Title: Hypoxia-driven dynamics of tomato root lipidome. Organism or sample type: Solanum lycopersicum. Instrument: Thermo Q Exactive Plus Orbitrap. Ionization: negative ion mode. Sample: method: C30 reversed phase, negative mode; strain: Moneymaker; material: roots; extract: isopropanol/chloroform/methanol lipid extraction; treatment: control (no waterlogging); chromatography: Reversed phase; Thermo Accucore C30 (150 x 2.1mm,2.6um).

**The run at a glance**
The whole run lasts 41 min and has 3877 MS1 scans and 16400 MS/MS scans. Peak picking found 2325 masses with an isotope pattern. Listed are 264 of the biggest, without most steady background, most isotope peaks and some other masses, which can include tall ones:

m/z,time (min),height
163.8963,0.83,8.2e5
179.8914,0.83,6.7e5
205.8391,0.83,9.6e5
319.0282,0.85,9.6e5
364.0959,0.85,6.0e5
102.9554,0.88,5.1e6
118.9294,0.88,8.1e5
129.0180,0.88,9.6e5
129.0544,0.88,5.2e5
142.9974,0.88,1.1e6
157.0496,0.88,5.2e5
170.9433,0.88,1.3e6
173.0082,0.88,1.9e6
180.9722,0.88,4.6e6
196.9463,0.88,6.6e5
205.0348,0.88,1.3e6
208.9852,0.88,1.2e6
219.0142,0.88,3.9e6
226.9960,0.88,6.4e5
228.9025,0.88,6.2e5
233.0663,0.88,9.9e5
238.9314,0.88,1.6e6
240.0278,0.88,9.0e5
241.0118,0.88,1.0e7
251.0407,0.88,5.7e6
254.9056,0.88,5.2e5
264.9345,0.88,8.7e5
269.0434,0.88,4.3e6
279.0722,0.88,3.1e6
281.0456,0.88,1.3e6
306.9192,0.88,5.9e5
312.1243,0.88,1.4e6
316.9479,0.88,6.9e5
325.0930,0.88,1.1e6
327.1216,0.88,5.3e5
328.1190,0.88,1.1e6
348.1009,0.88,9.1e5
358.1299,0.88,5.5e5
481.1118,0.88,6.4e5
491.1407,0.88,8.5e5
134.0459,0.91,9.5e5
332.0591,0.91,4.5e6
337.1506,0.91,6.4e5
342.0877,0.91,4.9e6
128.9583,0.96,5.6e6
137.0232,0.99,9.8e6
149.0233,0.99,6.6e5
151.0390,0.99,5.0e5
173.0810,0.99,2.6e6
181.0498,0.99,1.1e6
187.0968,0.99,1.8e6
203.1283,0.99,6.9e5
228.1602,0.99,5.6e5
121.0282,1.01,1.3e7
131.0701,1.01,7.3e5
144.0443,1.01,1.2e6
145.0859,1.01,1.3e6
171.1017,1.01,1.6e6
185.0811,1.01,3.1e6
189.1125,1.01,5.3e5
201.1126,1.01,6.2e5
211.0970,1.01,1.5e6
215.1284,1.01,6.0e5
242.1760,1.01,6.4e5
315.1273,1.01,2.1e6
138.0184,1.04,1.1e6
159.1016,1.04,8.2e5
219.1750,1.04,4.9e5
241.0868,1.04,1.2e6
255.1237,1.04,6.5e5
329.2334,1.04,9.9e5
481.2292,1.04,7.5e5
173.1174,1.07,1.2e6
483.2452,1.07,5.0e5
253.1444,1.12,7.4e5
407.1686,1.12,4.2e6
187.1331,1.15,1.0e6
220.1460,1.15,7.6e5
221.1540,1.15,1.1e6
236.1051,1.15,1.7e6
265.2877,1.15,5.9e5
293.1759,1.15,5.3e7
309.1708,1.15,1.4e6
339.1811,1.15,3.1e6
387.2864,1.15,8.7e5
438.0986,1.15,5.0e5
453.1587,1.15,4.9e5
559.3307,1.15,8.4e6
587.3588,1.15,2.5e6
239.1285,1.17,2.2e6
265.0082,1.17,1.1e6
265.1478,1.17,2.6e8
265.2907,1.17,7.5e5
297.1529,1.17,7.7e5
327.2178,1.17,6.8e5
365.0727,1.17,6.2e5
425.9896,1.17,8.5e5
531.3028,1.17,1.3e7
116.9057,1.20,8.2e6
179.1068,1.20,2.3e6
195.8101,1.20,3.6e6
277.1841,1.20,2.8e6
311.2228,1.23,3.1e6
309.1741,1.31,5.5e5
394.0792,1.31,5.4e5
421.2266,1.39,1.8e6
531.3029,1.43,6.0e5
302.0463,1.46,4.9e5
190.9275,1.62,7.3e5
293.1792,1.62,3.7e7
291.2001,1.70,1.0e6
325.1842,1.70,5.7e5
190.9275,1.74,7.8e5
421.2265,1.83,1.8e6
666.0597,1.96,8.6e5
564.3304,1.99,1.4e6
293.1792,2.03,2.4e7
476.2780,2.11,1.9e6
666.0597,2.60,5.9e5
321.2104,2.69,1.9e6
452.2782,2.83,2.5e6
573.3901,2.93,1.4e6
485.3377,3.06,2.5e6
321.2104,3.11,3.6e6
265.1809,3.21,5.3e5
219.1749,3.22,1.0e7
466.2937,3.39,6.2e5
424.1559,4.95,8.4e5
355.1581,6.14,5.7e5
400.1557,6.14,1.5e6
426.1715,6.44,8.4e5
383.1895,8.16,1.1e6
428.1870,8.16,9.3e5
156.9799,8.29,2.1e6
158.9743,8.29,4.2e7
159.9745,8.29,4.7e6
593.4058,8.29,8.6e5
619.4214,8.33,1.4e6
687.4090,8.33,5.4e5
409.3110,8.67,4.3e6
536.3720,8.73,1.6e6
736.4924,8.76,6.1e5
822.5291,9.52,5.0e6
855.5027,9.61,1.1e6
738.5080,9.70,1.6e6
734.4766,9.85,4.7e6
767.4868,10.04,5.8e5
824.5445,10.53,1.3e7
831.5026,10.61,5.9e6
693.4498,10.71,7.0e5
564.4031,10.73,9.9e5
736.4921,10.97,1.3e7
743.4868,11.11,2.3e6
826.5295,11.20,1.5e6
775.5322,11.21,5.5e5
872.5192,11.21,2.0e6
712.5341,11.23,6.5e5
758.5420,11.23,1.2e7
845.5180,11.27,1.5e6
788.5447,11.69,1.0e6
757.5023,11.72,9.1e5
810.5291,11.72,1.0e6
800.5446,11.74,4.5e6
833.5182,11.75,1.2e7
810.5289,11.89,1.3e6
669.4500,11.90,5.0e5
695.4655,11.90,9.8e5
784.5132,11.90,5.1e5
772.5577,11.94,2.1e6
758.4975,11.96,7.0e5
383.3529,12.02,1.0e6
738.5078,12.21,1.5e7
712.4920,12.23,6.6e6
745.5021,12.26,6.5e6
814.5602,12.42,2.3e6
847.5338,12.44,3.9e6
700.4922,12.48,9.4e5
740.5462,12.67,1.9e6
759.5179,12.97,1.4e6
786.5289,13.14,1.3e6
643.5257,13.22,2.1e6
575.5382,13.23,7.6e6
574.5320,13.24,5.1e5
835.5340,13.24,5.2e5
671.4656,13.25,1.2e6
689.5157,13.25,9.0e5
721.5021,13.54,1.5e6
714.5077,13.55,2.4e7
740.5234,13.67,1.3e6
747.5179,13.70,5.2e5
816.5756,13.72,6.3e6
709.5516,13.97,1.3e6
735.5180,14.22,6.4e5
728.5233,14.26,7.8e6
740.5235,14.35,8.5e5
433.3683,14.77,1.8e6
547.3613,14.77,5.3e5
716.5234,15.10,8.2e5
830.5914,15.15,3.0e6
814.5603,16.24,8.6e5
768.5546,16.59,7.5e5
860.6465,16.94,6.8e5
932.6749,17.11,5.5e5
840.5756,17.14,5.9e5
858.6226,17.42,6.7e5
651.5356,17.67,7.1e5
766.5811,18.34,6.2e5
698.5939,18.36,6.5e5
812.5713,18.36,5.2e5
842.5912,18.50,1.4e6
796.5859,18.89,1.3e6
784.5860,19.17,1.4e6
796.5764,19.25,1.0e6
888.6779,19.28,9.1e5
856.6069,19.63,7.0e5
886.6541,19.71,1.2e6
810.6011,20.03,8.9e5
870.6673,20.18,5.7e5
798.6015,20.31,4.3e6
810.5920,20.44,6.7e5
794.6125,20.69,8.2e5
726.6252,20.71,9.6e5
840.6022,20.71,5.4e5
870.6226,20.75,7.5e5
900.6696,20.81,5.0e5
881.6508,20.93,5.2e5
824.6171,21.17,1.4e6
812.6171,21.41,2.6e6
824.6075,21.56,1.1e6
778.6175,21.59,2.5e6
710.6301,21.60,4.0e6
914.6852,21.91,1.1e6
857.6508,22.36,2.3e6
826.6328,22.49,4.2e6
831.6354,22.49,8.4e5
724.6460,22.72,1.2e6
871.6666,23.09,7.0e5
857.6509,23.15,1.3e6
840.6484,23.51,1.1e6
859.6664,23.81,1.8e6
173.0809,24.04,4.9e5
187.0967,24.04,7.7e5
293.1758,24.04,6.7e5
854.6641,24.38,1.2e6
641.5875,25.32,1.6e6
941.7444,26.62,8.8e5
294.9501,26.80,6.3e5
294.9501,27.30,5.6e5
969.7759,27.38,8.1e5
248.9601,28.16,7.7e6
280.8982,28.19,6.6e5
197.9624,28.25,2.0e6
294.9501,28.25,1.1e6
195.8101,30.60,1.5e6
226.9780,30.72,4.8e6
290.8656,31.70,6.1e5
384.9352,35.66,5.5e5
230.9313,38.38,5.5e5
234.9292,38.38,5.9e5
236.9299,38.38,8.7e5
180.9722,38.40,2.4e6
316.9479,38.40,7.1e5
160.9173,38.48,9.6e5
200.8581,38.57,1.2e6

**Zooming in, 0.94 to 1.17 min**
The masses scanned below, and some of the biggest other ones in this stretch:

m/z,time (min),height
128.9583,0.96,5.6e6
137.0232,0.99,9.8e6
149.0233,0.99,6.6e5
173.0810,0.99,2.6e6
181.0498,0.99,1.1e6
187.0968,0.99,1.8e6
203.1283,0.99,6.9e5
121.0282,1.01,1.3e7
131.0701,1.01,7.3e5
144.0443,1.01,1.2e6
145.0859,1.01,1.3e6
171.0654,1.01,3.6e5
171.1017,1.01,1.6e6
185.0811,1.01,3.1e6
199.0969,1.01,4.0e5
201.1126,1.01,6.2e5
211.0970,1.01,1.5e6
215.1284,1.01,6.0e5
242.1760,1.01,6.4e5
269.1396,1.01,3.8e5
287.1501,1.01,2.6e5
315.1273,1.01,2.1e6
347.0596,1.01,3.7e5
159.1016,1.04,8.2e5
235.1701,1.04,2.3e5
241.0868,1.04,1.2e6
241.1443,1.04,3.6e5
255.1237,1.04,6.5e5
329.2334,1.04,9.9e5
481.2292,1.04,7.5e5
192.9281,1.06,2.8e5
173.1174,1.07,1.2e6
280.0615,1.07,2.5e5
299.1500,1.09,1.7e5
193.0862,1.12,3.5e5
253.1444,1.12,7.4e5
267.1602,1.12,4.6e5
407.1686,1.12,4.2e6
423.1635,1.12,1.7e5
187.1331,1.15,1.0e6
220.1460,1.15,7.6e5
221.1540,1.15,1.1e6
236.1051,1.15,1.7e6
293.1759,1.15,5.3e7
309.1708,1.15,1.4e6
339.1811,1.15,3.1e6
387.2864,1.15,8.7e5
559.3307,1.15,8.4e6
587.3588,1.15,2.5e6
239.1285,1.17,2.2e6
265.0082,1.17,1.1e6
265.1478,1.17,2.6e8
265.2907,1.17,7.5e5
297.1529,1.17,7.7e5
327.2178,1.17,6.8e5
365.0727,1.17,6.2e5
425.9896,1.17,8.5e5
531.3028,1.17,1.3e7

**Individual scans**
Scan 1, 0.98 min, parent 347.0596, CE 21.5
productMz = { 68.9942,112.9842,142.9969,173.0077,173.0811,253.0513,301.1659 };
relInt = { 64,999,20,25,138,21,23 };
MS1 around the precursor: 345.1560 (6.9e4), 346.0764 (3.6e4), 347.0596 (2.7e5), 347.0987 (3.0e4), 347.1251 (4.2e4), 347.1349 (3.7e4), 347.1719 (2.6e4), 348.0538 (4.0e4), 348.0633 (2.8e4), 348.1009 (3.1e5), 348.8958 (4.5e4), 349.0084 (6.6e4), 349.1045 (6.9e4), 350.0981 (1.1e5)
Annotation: Best ion formula, uncertain: C11H14F3O9-. Another ion of the same compound would help confirm this.

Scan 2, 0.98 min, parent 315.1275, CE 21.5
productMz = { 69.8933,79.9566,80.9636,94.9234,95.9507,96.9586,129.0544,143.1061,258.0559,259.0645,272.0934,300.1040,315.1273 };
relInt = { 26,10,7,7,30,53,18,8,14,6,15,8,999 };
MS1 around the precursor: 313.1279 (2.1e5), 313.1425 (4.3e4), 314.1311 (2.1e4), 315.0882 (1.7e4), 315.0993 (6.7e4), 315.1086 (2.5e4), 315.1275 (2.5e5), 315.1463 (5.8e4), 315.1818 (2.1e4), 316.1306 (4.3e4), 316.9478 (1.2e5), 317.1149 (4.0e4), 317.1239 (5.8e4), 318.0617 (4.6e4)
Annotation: Best ion formula, uncertain: C15H23O5S-. This scan alone may not settle the call.

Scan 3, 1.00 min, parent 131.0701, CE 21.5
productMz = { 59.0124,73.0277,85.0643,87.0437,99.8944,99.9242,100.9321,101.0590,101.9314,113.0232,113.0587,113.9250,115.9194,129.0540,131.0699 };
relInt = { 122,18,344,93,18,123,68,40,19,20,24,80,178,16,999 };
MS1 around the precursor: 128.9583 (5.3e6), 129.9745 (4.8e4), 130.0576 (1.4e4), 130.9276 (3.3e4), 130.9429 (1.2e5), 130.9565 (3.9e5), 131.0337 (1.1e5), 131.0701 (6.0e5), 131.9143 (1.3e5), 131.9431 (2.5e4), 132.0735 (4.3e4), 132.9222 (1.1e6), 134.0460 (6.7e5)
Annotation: Losses from the precursor: CH2O2 to 85.0643. The spectrum may be mixed.

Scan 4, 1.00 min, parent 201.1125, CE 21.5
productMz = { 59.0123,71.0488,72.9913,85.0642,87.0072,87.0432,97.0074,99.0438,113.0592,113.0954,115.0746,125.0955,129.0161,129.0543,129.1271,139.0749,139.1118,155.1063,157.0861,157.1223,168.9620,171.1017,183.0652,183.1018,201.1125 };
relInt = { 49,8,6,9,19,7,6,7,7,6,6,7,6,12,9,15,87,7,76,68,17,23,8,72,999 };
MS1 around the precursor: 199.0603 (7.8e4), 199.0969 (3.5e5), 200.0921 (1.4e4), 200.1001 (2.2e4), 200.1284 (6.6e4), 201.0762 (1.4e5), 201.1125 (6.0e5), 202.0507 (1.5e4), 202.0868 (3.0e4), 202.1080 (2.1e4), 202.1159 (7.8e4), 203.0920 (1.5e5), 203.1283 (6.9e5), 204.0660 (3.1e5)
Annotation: Composition C10H17O4-; not identified further. Confidence 0.92.
Peak formulas, by exact mass: 201.1125 precursor; 183.1018 C10H15O3-; 171.1017 C9H15O3-; 157.1223 C9H17O2-; 157.0861 C8H13O3-; 139.1118 C9H15O-

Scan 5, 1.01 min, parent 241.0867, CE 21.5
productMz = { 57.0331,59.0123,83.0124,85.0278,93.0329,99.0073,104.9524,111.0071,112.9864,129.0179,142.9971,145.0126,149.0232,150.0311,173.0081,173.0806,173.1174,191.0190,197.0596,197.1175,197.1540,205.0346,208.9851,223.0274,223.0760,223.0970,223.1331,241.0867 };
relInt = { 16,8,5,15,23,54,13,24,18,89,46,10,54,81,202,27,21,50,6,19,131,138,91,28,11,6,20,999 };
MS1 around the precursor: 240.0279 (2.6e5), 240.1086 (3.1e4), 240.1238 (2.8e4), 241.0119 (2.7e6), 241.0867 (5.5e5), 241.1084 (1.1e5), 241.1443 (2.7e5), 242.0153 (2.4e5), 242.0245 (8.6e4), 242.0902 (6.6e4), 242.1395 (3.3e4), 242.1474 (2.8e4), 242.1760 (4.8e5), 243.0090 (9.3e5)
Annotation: Composition C15H13O3-; not identified further. Possibly formed in the source. The spectrum may be mixed.

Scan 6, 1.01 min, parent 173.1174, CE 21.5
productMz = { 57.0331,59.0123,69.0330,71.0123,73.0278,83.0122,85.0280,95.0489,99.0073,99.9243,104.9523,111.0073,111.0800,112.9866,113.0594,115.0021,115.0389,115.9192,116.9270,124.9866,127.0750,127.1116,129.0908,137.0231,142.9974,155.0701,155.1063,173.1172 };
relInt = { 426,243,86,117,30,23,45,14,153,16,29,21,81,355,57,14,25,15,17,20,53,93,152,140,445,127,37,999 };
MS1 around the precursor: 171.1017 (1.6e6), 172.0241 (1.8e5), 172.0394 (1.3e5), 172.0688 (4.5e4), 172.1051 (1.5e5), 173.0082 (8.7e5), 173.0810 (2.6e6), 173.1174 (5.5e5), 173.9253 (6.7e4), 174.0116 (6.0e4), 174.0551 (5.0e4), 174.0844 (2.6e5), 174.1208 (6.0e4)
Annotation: Unassigned. The spectrum may be mixed.

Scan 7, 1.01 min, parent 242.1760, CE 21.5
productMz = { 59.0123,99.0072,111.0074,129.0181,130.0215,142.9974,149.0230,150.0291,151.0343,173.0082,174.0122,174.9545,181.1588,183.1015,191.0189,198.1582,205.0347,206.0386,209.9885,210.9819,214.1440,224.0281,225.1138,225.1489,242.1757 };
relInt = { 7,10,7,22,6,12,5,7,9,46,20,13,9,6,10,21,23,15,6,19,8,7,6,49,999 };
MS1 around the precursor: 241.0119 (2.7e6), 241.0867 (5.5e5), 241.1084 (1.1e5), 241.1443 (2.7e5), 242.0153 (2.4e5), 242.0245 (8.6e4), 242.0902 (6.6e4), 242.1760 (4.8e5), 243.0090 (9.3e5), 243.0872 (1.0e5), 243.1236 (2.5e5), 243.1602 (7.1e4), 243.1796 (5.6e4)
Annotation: Best ion formula, uncertain: C13H24NO3-. This scan alone may not settle the call. The spectrum may be mixed.

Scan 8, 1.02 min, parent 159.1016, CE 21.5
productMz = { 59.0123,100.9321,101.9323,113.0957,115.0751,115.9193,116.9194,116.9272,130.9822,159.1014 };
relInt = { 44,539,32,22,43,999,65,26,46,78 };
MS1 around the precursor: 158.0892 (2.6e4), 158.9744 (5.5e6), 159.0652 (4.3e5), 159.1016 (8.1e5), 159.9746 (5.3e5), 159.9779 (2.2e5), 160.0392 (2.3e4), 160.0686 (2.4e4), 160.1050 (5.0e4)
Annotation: Reads as inorganic or metal-containing ion. Confidence 0.80. The spectrum may be mixed.

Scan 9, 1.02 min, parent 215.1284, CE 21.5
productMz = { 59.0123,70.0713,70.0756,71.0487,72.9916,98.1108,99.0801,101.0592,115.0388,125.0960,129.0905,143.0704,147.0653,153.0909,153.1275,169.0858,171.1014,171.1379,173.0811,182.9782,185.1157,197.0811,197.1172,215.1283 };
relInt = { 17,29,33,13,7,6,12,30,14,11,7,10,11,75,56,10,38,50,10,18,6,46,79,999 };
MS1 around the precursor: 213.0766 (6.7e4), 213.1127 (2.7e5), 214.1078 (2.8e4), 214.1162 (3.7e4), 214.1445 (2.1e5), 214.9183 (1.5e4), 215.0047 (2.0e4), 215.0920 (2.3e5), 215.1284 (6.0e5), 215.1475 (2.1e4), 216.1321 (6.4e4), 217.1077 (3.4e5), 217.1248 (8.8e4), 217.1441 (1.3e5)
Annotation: Likely formula C11H20O4 ([M-H]-, ion C11H19O4-). Confidence 0.71.
Peak formulas, by exact mass: 215.1283 precursor; 197.1172 C11H17O3-; 173.0811 C8H13O4-; 171.1379 C10H19O2-; 169.0858 C9H13O3-; 153.1275 C10H17O-; 153.0909 C9H13O2-; 147.0653 C6H11O4-; 143.0704 C7H11O3-

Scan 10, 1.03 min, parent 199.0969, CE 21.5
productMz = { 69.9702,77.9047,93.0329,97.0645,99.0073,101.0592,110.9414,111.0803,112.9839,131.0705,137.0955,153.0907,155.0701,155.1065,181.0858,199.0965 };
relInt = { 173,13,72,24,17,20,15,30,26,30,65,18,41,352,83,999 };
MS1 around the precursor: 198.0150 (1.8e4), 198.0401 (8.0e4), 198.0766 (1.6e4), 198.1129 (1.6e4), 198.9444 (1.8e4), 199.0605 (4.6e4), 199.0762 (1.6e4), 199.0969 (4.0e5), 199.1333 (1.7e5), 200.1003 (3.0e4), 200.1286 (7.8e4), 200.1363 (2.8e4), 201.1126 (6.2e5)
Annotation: Composition C10H15O4-; not identified further. This scan alone may not settle the call.

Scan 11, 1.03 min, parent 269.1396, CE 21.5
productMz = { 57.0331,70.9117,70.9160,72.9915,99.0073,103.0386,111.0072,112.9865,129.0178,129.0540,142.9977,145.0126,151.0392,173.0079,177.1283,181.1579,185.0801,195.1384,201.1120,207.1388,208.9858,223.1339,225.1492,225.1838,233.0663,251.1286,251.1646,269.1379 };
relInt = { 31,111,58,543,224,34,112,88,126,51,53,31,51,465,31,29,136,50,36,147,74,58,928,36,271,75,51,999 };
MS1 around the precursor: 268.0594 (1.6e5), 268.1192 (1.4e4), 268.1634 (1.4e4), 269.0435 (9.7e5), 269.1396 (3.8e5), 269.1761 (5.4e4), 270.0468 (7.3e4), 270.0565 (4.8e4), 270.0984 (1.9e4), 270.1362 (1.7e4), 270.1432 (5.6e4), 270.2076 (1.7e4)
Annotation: Composition C14H21O5-; not identified further. The spectrum may be mixed.

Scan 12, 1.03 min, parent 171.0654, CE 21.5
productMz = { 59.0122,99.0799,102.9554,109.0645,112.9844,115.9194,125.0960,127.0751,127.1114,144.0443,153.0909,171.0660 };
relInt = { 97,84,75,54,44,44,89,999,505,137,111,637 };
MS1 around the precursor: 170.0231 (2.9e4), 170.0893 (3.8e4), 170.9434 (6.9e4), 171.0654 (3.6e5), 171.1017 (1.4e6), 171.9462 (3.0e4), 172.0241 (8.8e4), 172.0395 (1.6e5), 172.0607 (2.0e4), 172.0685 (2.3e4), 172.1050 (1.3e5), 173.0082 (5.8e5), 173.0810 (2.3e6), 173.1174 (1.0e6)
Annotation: Likely formula C8H12O4 ([M-H]-, ion C8H11O4-). The spectrum may be mixed.

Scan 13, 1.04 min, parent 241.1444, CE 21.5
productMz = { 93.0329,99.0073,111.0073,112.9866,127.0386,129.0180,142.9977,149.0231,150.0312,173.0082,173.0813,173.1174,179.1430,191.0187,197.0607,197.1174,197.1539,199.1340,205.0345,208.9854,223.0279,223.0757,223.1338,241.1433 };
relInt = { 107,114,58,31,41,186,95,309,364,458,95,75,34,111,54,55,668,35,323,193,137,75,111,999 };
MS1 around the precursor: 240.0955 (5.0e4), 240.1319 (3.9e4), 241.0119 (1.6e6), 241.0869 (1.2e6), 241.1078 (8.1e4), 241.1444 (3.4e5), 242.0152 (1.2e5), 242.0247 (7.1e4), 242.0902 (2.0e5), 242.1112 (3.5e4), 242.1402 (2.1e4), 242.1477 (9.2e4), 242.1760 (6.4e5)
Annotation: Best ion formula, uncertain: C13H21O4-. The spectrum may be mixed.

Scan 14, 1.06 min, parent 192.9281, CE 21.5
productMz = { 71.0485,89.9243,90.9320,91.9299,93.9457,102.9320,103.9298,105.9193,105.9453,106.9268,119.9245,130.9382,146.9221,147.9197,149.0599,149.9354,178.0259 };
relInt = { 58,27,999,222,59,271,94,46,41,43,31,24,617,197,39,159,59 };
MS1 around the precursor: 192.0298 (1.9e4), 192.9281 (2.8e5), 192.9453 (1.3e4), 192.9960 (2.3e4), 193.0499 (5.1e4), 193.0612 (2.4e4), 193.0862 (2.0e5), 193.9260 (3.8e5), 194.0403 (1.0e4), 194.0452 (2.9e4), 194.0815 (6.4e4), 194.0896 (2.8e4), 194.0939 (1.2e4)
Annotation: Reads as inorganic or metal-containing ion. Confidence 0.80. The spectrum may be mixed.

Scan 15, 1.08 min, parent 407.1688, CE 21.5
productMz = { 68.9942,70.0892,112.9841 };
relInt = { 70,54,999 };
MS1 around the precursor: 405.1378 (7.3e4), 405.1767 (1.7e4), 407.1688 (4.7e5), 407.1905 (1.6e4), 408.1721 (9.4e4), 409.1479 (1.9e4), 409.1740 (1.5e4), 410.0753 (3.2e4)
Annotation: Composition C19H26F3O6-; not identified further. Another ion of the same compound would help confirm this.

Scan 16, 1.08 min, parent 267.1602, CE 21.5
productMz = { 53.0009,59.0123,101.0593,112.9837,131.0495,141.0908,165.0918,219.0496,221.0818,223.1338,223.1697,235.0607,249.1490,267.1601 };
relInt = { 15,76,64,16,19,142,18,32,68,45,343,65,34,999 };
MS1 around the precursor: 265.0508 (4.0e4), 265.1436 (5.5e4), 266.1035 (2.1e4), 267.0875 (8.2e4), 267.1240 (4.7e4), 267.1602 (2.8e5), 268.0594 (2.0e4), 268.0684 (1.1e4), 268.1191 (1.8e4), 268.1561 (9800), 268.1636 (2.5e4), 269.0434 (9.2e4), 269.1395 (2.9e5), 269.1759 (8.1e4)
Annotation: Composition C15H23O4-; not identified further.

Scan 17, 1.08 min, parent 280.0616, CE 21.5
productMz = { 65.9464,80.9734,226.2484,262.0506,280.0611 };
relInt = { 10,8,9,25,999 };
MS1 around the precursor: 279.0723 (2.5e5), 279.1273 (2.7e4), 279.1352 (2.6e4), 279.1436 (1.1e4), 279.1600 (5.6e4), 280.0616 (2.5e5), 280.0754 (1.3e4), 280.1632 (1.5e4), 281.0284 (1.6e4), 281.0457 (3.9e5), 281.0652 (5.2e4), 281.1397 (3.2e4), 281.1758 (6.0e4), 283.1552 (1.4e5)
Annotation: Best ion formula, uncertain: C16H10NO4-.

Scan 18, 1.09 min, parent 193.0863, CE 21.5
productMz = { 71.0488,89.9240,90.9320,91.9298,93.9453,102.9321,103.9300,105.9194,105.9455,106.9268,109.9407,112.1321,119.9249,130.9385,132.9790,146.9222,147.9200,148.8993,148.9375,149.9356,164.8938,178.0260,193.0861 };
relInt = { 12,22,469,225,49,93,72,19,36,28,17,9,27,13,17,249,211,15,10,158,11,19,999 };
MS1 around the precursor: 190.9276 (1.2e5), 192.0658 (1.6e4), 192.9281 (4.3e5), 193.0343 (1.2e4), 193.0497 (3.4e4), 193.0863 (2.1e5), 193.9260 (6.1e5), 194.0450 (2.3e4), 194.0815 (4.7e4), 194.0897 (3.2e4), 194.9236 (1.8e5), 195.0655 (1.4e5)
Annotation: Reads as inorganic or metal-containing ion. Confidence 0.80. The spectrum may be mixed.

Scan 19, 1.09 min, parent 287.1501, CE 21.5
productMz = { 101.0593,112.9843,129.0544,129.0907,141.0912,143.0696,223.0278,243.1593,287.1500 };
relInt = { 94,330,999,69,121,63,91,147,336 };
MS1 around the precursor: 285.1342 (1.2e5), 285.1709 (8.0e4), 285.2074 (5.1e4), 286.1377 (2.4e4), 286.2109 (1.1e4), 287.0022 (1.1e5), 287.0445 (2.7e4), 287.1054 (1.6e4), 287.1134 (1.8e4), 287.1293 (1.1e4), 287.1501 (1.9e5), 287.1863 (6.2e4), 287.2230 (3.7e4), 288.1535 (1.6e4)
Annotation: Best ion formula, uncertain: C14H23O6-. Another ion of the same compound would help confirm this. The spectrum may be mixed.

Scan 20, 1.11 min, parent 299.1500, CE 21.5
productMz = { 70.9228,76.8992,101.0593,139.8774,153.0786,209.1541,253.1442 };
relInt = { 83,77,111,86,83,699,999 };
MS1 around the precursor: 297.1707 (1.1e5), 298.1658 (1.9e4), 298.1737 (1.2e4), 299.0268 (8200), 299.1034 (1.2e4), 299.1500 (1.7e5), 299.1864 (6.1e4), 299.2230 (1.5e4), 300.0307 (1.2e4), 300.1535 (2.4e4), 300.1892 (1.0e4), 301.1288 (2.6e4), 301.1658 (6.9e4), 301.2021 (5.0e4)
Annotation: Composition C15H23O6-; not identified further. Confidence 1.00.
Peak formulas, by exact mass: 253.1442 C14H21O4-; 209.1541 C13H21O2-

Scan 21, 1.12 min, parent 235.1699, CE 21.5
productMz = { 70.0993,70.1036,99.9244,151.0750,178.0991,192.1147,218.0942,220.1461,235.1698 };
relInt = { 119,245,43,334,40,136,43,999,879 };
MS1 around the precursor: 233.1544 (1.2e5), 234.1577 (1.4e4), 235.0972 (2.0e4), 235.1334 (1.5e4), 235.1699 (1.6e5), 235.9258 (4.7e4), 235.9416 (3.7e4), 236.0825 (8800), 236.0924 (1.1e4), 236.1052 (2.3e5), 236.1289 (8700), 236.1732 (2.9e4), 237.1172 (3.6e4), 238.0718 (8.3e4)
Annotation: Likely formula C15H24O2 ([M-H]-, ion C15H23O2-). Confidence 0.70.
Ranked candidates for C15H24O2 [M-H]-: 2,6-di-tert-butyl-4-methoxyphenol, COc1cc(C(C)(C)C)c(O)c(C(C)(C)C)c1 (18%); none of these (82%)
Peak formulas, by exact mass: 235.1698 precursor; 220.1461 C14H20O2-•; 192.1147 C12H16O2-•

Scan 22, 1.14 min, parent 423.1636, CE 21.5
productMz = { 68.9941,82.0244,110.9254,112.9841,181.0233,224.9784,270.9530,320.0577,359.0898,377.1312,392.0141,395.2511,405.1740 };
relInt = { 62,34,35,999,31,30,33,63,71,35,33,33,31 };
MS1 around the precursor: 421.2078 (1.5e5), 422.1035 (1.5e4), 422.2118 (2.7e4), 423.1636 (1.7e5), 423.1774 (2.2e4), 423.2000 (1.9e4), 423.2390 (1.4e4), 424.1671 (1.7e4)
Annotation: Best ion formula, uncertain: C19H26F3O7-. Another ion of the same compound would help confirm this.

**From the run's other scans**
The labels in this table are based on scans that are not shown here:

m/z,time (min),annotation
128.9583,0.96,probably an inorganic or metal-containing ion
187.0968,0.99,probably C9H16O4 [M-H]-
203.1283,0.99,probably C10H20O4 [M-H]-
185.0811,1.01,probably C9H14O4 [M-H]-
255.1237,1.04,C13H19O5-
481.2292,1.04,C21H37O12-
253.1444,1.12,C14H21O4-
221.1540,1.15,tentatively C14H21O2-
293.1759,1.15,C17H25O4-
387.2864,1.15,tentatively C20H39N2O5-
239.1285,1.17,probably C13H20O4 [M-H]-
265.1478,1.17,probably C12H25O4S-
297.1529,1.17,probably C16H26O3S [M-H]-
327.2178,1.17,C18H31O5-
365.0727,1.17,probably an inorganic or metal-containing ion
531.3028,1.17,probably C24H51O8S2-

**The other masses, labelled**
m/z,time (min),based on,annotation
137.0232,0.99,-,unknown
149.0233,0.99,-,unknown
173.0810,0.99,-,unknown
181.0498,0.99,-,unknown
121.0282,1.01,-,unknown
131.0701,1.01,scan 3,unknown
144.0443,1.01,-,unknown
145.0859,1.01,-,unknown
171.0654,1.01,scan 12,probably C8H12O4 [M-H]- (the spectrum may be mixed)
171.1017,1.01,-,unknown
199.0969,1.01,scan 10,probably C10H15O4-
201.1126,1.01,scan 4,C10H17O4-
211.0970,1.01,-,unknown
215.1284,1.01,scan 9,probably C11H20O4 [M-H]-
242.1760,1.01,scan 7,tentatively C13H24NO3- (the spectrum may be mixed)
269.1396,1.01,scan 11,probably C14H21O5- (the spectrum may be mixed)
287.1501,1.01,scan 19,tentatively C14H23O6- (the spectrum may be mixed)
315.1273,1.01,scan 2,tentatively C15H23O5S-
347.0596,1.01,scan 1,tentatively C11H14F3O9-
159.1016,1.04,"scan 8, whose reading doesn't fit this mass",unknown
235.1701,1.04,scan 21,probably C15H24O2 [M-H]-
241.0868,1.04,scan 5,probably C15H13O3- (the spectrum may be mixed)
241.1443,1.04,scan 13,tentatively C13H21O4- (the spectrum may be mixed)
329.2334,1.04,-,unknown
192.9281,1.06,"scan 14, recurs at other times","probably an inorganic or metal-containing ion (perhaps background, or a peak's tail)"
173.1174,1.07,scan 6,unknown
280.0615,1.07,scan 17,tentatively C16H10NO4-
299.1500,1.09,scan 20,C15H23O6-
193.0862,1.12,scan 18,probably an inorganic or metal-containing ion
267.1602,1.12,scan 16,probably C15H23O4-
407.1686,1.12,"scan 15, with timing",probably [M+CF3COO]- of the molecule that gives 293.1759 (C17H26O4)
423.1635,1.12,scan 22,tentatively C19H26F3O7-
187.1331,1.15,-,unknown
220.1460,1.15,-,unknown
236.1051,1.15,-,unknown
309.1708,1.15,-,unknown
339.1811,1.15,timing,probably [M+HCOO]- of the molecule that gives 293.1759 (C17H26O4)
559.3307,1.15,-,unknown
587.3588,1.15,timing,probably [2M-H]- of the molecule that gives 293.1759 (C17H26O4)
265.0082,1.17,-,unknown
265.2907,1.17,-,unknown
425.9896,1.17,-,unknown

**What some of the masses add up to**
- At 1.15 min, 4 masses probably come from one molecule, C17H26O4: 293.1759 [M-H]-, 339.1811 [M+HCOO]-, 407.1686 [M+CF3COO]- and 587.3588 [2M-H]-.